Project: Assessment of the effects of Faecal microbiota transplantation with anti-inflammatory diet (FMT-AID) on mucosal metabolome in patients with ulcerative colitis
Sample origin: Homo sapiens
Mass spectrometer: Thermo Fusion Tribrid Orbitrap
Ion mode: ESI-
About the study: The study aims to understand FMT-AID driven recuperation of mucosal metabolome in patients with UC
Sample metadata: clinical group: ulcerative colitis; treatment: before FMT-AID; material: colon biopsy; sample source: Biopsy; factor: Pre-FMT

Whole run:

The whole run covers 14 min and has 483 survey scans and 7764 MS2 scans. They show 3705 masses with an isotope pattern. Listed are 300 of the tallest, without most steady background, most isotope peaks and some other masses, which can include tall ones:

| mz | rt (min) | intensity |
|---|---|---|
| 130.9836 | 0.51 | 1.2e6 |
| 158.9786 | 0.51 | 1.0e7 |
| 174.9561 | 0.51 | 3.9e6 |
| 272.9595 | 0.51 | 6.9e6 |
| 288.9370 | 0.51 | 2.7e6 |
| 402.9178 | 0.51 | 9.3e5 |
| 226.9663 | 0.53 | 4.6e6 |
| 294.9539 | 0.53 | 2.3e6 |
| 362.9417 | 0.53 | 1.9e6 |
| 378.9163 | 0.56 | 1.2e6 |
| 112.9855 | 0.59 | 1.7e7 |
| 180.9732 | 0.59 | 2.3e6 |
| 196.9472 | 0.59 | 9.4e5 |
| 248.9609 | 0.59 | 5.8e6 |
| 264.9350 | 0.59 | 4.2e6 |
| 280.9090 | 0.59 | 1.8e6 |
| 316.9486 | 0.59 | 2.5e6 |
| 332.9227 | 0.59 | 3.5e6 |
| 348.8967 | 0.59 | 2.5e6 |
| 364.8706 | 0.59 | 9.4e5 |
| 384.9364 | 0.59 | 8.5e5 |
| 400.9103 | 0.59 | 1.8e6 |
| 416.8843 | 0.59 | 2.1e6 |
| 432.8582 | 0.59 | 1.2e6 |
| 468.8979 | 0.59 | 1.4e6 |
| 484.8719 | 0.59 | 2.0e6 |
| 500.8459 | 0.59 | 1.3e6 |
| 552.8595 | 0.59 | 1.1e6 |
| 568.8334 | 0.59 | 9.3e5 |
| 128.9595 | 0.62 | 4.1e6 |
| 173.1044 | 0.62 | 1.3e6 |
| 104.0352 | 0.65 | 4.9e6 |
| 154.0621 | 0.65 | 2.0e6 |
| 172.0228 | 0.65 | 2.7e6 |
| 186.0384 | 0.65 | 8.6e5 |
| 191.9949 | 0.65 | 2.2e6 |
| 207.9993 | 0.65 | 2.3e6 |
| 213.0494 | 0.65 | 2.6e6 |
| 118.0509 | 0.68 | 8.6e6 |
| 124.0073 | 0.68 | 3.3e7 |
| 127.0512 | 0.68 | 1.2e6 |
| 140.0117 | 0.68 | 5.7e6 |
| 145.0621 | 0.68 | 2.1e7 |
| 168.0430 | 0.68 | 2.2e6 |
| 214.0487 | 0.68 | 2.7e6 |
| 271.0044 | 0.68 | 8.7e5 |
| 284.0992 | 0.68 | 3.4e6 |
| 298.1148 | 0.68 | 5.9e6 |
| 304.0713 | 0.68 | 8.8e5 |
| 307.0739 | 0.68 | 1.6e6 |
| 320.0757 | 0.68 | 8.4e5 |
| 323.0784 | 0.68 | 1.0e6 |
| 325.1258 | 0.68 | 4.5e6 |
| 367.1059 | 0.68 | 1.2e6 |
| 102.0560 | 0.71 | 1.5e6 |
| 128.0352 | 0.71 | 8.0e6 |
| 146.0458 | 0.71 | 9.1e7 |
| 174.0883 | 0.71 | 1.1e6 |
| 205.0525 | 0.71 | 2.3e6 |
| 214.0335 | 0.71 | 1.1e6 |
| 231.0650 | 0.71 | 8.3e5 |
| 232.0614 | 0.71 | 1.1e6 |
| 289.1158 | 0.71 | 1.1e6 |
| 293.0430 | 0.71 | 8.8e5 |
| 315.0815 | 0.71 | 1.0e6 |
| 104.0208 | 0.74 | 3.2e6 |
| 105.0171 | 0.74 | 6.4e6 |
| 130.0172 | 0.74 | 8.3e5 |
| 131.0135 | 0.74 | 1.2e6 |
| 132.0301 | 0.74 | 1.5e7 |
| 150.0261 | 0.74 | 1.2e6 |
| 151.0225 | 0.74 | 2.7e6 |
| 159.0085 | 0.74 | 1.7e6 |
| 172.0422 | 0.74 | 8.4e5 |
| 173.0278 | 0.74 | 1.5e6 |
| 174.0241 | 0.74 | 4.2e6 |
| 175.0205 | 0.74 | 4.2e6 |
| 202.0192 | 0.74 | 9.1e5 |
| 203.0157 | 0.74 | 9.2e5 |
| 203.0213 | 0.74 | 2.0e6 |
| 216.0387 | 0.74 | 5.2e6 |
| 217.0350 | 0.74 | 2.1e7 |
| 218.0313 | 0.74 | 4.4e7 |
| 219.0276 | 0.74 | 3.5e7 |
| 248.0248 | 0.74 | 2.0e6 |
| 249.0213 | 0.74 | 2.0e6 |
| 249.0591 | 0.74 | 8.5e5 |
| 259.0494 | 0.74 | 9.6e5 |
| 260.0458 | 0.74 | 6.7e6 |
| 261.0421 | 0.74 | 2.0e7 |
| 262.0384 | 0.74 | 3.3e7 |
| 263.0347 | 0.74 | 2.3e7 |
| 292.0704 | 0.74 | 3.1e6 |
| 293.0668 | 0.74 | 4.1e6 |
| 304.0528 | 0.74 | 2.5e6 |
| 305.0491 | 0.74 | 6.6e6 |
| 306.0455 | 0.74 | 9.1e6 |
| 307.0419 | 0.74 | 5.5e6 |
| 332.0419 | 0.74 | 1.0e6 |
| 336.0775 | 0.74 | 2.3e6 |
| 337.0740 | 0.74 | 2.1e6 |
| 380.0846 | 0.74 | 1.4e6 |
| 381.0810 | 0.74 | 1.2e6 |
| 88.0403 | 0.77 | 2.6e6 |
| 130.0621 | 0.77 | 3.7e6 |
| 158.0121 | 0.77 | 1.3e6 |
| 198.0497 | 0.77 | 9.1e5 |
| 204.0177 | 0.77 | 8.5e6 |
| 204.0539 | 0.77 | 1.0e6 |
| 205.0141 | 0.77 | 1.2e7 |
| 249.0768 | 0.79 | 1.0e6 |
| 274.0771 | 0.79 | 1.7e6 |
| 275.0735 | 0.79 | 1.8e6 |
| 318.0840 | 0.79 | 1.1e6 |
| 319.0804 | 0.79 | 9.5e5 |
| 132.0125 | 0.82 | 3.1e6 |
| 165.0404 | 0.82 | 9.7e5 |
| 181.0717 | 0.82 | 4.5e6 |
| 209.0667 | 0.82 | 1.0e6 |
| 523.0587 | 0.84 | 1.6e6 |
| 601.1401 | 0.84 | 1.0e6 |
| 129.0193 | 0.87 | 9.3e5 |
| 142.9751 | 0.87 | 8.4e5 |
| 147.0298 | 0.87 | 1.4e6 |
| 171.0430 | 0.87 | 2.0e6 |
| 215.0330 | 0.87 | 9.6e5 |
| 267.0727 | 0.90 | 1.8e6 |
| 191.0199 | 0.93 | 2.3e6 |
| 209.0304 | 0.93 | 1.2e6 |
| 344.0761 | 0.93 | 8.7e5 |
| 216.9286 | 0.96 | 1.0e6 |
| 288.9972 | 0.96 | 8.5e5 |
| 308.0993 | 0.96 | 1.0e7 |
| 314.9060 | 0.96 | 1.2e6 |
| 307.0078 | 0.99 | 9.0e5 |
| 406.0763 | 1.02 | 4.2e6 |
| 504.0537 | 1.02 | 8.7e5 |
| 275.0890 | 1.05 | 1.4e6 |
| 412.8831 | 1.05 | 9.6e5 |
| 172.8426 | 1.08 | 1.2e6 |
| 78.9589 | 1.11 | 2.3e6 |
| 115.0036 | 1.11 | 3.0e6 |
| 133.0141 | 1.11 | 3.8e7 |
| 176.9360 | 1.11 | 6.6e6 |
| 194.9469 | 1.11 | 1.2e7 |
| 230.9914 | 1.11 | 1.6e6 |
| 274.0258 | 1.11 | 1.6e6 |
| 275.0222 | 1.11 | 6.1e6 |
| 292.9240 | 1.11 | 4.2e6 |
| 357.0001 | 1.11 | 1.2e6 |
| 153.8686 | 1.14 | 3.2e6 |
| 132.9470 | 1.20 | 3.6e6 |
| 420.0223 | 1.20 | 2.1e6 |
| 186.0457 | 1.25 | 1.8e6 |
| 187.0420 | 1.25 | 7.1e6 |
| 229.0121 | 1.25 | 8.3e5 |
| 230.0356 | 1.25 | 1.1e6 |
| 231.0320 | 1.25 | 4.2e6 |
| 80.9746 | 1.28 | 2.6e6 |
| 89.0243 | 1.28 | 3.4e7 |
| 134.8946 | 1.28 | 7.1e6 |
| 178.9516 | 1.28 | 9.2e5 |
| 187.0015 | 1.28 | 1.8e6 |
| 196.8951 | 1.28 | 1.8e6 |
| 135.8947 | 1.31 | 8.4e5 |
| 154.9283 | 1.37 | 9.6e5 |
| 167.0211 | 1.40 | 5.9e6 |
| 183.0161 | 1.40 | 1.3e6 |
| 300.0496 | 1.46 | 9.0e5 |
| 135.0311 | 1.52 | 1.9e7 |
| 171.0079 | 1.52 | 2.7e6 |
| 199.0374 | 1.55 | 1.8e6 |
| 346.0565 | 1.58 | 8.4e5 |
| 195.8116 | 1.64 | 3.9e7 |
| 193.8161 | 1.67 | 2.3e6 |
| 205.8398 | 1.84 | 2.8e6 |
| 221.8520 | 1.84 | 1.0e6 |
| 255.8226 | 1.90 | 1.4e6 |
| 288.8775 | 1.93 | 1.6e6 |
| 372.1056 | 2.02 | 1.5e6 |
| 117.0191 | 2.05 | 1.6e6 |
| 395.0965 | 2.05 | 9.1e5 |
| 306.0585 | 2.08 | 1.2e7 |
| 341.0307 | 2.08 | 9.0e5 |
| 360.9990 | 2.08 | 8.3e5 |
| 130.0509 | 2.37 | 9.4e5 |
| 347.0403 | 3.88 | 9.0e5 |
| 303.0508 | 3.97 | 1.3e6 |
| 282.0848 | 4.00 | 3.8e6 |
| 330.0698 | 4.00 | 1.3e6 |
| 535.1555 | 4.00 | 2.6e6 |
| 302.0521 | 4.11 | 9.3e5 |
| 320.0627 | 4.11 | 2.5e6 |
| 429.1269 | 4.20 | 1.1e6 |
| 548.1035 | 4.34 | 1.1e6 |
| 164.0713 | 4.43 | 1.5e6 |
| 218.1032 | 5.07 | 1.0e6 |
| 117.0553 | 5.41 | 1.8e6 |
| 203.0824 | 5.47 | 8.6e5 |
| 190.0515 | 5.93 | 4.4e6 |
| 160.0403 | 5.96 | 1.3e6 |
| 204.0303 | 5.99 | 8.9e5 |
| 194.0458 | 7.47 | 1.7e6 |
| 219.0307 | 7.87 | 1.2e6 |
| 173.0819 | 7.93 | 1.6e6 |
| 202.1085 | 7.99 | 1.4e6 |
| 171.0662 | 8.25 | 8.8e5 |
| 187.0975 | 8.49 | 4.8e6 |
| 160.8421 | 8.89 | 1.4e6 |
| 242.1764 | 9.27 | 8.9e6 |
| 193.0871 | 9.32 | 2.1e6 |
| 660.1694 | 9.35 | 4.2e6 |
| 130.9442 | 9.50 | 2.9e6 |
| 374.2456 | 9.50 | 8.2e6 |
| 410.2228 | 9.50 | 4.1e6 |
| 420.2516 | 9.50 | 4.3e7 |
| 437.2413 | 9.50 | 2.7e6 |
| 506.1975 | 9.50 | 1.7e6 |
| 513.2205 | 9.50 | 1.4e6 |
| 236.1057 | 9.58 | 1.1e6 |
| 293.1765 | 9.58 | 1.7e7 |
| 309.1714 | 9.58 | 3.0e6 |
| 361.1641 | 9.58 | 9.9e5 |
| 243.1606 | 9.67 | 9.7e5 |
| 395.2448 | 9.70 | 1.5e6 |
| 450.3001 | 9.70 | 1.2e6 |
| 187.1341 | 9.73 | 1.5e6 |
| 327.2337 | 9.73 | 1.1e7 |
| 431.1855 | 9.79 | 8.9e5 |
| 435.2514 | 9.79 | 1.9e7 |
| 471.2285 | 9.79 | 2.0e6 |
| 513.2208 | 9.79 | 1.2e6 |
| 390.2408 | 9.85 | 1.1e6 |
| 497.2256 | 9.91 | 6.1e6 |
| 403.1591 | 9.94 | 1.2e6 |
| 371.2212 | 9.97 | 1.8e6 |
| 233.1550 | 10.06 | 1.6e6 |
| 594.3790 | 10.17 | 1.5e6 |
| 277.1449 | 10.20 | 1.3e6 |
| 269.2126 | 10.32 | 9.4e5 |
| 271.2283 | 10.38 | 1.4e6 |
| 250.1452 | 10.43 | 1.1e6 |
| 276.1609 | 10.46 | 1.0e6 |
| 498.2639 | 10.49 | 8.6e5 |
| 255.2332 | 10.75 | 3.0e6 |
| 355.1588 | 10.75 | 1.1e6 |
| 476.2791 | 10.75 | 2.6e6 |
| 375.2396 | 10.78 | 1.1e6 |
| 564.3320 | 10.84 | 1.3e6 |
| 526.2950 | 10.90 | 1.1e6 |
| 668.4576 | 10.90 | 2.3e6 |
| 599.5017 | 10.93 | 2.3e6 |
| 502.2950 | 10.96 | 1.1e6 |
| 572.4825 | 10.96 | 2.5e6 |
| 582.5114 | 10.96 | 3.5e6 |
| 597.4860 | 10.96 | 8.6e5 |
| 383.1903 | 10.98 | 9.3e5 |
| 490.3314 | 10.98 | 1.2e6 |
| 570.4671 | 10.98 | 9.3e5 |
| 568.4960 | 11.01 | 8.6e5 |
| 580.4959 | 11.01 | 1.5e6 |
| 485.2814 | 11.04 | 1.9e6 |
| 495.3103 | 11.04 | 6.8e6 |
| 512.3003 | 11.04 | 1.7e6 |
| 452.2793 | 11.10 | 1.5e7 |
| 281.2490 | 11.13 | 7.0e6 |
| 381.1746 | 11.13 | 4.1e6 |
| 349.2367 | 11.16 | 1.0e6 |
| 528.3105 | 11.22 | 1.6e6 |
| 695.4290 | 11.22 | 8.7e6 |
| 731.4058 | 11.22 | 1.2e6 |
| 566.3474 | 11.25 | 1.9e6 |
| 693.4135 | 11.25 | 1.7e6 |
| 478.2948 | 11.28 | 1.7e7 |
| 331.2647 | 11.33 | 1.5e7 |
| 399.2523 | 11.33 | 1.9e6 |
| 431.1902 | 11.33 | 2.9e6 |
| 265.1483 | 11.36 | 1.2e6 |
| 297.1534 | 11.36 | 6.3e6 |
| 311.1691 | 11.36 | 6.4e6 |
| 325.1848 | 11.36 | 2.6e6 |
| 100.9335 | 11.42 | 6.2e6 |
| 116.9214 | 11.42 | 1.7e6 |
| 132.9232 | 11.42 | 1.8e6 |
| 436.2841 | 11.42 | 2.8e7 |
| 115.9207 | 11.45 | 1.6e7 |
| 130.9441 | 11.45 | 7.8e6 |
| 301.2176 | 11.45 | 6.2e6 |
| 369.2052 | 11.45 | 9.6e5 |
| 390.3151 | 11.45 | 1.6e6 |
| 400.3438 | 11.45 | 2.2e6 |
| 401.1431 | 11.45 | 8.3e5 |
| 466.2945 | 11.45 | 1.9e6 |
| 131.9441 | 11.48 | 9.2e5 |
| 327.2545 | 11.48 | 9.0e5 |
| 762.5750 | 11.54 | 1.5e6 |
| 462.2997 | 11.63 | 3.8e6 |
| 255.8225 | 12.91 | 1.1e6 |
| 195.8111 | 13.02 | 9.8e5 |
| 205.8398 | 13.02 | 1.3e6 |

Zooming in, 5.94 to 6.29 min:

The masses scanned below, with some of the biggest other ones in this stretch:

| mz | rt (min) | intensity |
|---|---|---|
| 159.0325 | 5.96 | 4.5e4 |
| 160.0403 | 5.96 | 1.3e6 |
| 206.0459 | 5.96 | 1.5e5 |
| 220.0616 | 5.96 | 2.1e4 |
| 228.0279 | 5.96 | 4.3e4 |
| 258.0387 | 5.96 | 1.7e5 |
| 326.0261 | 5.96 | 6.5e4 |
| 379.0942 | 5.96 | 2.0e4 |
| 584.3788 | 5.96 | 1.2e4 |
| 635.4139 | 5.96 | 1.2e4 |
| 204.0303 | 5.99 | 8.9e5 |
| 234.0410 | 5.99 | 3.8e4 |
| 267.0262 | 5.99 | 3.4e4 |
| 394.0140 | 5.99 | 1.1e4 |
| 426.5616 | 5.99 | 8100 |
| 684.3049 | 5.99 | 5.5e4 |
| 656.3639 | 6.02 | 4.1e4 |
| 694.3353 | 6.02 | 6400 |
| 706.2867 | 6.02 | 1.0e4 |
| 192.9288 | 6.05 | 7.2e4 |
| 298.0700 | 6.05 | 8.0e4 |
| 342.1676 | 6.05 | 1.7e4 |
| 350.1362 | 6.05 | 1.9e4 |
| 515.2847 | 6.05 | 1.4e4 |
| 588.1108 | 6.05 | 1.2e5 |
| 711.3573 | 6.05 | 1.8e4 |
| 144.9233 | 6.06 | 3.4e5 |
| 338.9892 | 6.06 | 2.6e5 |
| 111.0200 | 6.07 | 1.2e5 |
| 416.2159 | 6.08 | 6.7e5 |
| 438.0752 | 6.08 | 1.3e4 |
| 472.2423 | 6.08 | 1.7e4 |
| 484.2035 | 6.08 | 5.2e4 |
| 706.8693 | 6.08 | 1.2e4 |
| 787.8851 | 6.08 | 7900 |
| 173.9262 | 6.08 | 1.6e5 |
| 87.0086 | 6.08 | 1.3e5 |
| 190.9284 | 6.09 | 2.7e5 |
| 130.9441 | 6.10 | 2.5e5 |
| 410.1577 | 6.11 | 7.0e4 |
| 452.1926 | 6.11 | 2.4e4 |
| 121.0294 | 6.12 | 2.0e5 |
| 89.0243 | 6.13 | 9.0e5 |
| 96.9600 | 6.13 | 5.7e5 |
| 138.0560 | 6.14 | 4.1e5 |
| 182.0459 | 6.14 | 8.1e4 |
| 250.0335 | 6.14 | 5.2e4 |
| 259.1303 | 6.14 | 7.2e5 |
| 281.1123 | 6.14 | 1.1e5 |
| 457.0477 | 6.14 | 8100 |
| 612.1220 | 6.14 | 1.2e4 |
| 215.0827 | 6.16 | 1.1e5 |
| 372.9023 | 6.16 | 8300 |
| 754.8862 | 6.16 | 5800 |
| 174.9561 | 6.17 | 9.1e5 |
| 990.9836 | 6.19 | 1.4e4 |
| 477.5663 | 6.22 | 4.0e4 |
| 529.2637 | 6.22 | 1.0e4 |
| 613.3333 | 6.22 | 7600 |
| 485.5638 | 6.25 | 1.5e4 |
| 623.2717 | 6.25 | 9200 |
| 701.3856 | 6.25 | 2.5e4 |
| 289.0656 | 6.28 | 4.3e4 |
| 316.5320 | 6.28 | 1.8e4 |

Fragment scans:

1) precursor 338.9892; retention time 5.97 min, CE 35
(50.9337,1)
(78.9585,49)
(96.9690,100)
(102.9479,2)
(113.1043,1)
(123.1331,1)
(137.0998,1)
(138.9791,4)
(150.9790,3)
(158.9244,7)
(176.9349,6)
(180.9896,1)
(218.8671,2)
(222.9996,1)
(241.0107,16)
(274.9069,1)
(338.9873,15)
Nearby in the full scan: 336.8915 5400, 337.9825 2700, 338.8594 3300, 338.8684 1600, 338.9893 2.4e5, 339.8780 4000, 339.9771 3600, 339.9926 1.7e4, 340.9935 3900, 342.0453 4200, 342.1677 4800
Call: Likely formula C6H14O12P2 ([M-H]-, ion C6H13O12P2-). Class: Organooxygen compounds.

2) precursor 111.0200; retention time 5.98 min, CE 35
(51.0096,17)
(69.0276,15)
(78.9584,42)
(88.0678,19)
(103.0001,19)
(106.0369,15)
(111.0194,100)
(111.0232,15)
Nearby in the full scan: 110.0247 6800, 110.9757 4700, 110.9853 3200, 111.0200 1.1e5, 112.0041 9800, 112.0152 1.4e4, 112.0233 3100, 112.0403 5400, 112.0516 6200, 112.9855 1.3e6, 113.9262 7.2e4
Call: Best ion formula, uncertain: C4H3N2O2-. A better scan would help confirm this. Some main peaks are unassigned, so the spectrum may be mixed.

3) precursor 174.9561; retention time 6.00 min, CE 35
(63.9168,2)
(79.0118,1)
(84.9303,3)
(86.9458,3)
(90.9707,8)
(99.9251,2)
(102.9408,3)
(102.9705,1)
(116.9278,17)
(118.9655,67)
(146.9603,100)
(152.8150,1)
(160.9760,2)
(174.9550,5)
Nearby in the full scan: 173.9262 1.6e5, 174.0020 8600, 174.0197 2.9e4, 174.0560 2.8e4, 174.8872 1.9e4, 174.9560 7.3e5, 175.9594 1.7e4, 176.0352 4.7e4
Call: Probably not a sample metabolite as such: calcium adduct ion, CaC3H3O6-.

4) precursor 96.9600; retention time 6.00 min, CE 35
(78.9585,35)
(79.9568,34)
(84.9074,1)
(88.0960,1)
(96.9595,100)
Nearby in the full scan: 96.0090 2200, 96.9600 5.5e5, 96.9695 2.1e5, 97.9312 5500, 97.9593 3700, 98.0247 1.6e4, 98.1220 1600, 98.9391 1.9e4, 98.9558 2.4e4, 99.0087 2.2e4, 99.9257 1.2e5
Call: Reads as inorganic or metal-containing ion.

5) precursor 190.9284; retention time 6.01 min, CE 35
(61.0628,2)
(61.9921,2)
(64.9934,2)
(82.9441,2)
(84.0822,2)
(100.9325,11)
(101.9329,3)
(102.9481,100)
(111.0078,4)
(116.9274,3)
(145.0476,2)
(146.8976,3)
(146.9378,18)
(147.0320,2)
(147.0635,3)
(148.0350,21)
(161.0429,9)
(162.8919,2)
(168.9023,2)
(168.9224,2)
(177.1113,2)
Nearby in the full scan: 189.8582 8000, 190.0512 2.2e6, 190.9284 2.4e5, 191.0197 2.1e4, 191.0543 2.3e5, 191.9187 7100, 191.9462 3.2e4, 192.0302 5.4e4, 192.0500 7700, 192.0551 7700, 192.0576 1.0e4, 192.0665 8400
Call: Reads as inorganic or metal-containing ion. The spectrum may be mixed.

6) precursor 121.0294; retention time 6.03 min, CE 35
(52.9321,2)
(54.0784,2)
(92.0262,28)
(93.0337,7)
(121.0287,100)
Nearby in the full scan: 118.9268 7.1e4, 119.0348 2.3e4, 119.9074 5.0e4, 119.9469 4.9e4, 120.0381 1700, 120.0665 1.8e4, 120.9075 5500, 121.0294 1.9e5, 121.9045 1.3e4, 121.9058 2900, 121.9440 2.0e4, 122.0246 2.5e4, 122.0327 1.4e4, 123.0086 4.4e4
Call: Precursor loses CO to 93.0337. [M-H]- of C7H6O2; a weak lead is 4-hydroxybenzaldehyde, O=Cc1ccc(O)cc1 or something close to it. Class: Organooxygen compounds.
Structure candidates for C7H6O2 [M-H]-, most likely first: 4-hydroxybenzaldehyde, O=Cc1ccc(O)cc1 (0.47); 3-Hydroxybenzaldehyde, O=Cc1cccc(O)c1 (0.14); 2-Hydroxybenzaldehyde, O=Cc1ccccc1O (0.12); not listed (0.27)

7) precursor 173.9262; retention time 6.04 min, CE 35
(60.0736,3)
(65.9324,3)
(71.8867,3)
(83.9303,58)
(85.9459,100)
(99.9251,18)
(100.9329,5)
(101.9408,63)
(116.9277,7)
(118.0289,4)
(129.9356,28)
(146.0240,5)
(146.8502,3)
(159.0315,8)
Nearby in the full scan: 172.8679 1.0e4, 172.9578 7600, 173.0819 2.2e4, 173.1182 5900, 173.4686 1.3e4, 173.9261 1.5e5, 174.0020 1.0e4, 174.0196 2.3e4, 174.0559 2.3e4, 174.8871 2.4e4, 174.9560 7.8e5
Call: Reads as inorganic or metal-containing ion.

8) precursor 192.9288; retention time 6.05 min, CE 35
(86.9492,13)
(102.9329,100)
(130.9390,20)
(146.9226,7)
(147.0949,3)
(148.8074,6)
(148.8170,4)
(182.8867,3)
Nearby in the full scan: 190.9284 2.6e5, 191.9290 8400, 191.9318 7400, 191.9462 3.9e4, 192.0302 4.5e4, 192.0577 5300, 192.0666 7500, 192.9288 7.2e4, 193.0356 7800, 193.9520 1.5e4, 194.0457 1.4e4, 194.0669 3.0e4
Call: Reads as inorganic or metal-containing ion.

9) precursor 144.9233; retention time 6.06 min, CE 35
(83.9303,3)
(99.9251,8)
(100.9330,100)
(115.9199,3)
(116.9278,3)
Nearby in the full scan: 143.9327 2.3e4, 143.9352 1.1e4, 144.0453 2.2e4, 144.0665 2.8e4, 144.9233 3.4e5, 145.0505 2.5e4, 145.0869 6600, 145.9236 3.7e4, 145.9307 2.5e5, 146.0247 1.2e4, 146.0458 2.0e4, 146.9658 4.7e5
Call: Reads as inorganic or metal-containing ion.

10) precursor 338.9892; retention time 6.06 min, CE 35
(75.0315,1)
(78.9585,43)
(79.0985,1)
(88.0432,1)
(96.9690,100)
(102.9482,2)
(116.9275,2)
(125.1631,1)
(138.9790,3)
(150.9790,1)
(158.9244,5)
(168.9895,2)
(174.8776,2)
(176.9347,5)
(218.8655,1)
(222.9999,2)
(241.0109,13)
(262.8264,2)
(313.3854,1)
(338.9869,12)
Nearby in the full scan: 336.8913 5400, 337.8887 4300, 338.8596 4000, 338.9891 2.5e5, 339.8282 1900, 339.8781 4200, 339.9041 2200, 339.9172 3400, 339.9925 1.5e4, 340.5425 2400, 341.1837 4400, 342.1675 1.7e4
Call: Likely formula C6H14O12P2 ([M-H]-, ion C6H13O12P2-). Class: Organooxygen compounds.

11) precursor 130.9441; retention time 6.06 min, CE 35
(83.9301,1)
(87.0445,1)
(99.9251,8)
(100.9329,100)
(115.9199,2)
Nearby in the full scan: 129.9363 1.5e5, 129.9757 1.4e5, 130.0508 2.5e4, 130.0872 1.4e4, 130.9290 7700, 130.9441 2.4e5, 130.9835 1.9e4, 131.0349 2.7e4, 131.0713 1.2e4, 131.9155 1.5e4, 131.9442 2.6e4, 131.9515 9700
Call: Reads as inorganic or metal-containing ion.

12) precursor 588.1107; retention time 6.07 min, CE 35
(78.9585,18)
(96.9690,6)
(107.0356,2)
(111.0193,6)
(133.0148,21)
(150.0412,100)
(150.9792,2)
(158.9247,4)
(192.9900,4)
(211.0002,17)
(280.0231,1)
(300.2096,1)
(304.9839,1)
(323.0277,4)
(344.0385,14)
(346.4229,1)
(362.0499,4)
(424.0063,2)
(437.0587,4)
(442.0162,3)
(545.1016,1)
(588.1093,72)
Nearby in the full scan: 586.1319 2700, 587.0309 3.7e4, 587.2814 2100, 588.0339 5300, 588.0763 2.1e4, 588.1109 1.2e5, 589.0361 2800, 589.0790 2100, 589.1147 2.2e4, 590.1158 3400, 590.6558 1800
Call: Likely formula C19H24N7O13P ([M-H]-, ion C19H23N7O13P-). Class: Purine nucleotides.

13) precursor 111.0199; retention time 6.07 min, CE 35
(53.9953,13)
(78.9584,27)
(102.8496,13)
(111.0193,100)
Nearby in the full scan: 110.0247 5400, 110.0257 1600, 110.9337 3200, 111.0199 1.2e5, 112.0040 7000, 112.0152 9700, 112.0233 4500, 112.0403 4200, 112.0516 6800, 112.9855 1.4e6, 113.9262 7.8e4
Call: Best ion formula, uncertain: C4H3N2O2-.

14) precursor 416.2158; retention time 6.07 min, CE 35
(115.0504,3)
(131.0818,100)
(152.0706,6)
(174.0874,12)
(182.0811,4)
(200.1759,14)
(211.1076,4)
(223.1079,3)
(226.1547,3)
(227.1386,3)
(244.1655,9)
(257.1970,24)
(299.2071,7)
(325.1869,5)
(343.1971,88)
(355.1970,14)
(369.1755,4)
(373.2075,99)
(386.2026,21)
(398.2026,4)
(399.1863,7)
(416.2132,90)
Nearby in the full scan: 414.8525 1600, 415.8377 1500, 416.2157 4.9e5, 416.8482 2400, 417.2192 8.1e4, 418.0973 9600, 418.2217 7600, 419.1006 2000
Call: Likely formula C17H31N5O7 ([M-H]-, ion C17H30N5O7-). Class: Polypeptides.

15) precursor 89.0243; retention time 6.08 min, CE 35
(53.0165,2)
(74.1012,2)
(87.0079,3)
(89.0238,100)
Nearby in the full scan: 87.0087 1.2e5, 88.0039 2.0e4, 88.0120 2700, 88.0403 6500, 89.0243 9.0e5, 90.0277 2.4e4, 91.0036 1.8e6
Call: Best ion formula, uncertain: C3H5O3-.

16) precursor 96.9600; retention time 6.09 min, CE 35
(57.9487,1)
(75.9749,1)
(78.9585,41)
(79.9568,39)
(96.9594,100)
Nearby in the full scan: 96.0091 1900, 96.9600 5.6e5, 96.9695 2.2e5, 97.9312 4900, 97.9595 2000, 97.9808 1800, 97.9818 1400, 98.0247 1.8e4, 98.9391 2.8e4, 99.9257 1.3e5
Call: The ion is HO4S-. Possibly formed in the source.

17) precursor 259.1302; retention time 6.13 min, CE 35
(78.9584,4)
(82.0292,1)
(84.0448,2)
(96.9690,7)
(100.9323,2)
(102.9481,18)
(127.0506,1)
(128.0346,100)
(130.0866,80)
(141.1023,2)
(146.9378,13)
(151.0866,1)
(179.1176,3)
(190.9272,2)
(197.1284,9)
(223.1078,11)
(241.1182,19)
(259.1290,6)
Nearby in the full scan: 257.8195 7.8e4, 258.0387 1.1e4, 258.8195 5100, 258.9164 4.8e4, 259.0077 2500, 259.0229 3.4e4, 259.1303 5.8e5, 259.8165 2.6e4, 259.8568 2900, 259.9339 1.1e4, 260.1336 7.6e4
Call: The ion is C11H19N2O5-. Class: Carboxylic acids and derivatives.

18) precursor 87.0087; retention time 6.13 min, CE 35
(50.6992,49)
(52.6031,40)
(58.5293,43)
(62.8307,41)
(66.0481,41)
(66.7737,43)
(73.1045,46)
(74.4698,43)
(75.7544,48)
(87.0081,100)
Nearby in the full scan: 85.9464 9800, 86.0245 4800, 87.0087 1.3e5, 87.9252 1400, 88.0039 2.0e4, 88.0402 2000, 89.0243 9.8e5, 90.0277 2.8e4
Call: The ion is C3H3O3-. Possibly formed in the source. Some main peaks are unassigned, so the spectrum may be mixed.

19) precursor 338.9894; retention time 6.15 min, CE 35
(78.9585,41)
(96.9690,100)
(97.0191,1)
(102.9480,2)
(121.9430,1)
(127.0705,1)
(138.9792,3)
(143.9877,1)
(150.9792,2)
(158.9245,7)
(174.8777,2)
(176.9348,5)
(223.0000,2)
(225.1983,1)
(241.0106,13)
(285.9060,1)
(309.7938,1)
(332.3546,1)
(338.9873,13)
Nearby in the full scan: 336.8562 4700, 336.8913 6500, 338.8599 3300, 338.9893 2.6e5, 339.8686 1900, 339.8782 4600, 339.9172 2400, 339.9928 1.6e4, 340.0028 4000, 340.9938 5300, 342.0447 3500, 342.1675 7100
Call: Likely formula C6H14O12P2 ([M-H]-, ion C6H13O12P2-). Class: Organooxygen compounds.

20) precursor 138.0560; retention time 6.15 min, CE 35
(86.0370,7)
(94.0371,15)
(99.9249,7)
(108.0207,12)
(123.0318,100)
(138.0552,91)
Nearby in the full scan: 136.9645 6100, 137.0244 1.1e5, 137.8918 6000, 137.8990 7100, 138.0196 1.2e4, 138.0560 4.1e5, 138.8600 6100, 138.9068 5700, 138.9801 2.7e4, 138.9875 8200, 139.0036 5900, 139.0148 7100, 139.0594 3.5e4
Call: Best ion formula, uncertain: C7H8NO2-.

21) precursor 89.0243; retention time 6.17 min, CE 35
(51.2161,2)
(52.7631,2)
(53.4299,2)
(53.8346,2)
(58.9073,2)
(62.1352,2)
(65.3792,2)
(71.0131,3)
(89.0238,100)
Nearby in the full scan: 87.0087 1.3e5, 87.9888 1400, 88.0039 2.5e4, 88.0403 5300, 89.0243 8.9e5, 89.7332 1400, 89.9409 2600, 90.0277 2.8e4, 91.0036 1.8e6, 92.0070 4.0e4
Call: Precursor loses H2O to 71.0131. The ion is C3H5O3-. A better scan would help confirm this.

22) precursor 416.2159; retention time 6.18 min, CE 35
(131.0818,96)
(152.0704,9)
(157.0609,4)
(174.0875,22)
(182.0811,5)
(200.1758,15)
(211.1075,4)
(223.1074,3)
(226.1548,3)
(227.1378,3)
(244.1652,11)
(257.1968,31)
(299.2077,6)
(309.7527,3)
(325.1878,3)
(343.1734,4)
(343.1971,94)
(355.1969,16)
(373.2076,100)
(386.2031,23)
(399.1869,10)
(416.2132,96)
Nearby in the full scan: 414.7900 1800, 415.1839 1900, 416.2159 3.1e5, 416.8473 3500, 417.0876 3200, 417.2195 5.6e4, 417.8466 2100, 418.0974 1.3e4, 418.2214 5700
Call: Likely formula C17H31N5O7 ([M-H]-, ion C17H30N5O7-). Class: Polypeptides.

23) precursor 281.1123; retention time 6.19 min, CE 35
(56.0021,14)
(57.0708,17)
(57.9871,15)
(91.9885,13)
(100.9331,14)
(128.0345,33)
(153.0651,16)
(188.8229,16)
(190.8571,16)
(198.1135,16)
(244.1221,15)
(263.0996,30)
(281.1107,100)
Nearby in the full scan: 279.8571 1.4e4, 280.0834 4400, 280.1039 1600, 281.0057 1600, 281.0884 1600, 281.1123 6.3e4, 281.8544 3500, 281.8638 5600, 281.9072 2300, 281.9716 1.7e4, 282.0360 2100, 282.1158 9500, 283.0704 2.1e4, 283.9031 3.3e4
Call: Precursor loses H2O to 263.0996. [M+Na-2H]- of C11H20N2O5; a weak lead is gamma-Glutamylleucine, CC(C)CC(NC(=O)CCC(N)C(=O)O)C(=O)O or something close to it. Class: Carboxylic acids and derivatives. Another ion of the same compound would help confirm this.

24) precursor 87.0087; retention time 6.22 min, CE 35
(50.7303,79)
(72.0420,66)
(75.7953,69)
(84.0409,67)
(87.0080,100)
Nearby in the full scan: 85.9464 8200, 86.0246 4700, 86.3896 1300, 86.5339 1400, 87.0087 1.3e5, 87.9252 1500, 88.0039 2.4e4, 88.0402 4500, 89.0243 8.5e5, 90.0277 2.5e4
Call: The ion is C3H3O3-. Possibly formed in the source. Some main peaks are unassigned, so the spectrum may be mixed.

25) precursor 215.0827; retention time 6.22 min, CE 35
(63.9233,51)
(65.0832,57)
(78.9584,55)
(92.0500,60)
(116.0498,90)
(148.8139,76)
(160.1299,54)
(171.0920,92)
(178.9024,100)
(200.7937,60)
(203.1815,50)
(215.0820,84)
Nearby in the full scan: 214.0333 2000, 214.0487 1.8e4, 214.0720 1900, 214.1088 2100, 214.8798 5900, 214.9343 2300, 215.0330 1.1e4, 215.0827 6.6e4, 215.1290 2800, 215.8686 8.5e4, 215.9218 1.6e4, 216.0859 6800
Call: Precursor loses CO2 to 171.0920. Likely formula C12H12N2O2 ([M-H]-, ion C12H11N2O2-). Some main peaks are unassigned, so the spectrum may be mixed.

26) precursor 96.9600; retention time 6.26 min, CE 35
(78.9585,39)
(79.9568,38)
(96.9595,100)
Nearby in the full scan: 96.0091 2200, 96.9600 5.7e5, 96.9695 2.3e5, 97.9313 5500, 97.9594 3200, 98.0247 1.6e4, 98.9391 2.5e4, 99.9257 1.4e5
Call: The ion is HO4S-. Possibly formed in the source.

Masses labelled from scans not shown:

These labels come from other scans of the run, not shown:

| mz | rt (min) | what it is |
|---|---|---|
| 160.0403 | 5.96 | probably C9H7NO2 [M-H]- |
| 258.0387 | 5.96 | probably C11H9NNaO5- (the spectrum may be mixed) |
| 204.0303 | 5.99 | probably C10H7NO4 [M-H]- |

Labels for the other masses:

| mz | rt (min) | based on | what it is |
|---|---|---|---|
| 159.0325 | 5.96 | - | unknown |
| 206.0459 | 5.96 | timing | probably [M+HCOO]- of the molecule that gives 160.0403 (C9H7NO2) |
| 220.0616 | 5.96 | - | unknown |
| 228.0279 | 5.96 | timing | probably [M-H+HCOONa]- of the molecule that gives 160.0403 (C9H7NO2) |
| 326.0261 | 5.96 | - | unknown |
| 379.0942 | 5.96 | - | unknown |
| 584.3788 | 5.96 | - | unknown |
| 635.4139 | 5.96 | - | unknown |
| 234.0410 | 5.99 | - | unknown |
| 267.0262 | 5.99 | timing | probably [M+NO3]- of the molecule that gives 204.0303 (C10H7NO4) |
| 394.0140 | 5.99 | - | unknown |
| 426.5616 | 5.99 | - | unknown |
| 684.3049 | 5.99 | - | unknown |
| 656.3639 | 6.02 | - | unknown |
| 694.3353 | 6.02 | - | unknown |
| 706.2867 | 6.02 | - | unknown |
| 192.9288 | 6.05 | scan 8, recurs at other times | probably an inorganic or metal-containing ion (perhaps background, or a peak's tail) |
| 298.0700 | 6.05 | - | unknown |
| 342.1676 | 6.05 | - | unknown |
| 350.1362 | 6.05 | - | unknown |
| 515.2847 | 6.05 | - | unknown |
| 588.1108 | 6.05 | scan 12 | probably C19H24N7O13P [M-H]- |
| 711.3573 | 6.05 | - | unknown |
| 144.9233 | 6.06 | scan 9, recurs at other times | probably an inorganic or metal-containing ion (perhaps background, or a peak's tail) |
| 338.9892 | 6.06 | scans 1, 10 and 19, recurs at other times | probably C6H14O12P2 [M-H]- (perhaps background, or a peak's tail) |
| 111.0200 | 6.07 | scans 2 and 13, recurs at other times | tentatively C4H3N2O2- (the spectrum may be mixed) (perhaps background, or a peak's tail) |
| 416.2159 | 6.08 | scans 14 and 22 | probably C17H31N5O7 [M-H]- |
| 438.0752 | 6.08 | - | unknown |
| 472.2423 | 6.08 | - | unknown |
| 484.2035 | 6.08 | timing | probably [M-H+HCOONa]- of the molecule that gives 416.2159 (C17H31N5O7) |
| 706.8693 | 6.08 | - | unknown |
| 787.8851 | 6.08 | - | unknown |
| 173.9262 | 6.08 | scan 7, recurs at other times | probably an inorganic or metal-containing ion (perhaps background, or a peak's tail) |
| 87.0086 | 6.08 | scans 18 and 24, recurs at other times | probably C3H3O3- (the spectrum may be mixed) (perhaps background, or a peak's tail) |
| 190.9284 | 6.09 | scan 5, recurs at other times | probably an inorganic or metal-containing ion (perhaps background, or a peak's tail) |
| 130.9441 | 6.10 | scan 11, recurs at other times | probably an inorganic or metal-containing ion (perhaps background, or a peak's tail) |
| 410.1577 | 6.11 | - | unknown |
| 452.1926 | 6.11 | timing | probably [M+Cl]- of the molecule that gives 416.2159 (C17H31N5O7) |
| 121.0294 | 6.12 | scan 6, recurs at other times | tentatively 4-hydroxybenzaldehyde or an isomer, C7H6O2 [M-H]- (perhaps background, or a peak's tail) |
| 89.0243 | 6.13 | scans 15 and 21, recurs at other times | tentatively C3H5O3- (perhaps background, or a peak's tail) |
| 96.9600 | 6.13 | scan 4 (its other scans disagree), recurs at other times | probably an inorganic or metal-containing ion (perhaps background, or a peak's tail) |
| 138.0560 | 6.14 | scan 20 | tentatively C7H8NO2- |
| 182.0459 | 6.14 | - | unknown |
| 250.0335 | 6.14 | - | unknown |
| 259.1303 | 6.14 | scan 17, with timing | probably [M-H]- of the molecule that gives 281.1123 (tentatively gamma-Glutamylleucine or an isomer) |
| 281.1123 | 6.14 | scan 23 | tentatively gamma-Glutamylleucine or an isomer, C11H20N2O5 [M+Na-2H]- |
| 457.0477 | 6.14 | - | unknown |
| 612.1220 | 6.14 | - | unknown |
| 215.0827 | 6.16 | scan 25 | probably C12H12N2O2 [M-H]- (the spectrum may be mixed) |
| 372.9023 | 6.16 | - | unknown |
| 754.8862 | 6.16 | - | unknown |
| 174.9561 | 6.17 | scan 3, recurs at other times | probably a calcium adduct ion (perhaps background, or a peak's tail) |
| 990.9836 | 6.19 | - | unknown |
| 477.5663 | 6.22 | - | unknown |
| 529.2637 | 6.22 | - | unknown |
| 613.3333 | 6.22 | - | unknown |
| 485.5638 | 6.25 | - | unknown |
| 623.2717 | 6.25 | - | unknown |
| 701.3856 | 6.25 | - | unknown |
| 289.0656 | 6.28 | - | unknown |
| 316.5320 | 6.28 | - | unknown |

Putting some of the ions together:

- At 5.96 min, 3 masses probably come from one molecule, C9H7NO2: 160.0403 [M-H]-, 206.0459 [M+HCOO]- and 228.0279 [M-H+HCOONa]-.
- At 5.99 min, 2 masses probably come from one molecule, C10H7NO4: 204.0303 [M-H]- and 267.0262 [M+NO3]-.
- At 6.08 min, 3 masses probably come from one molecule, C17H31N5O7: 416.2159 [M-H]-, 452.1926 [M+Cl]- and 484.2035 [M-H+HCOONa]-.
- At 6.14 min, 2 masses probably come from one molecule, tentatively gamma-Glutamylleucine or an isomer (C11H20N2O5): 281.1123 [M+Na-2H]- and 259.1303 [M-H]-.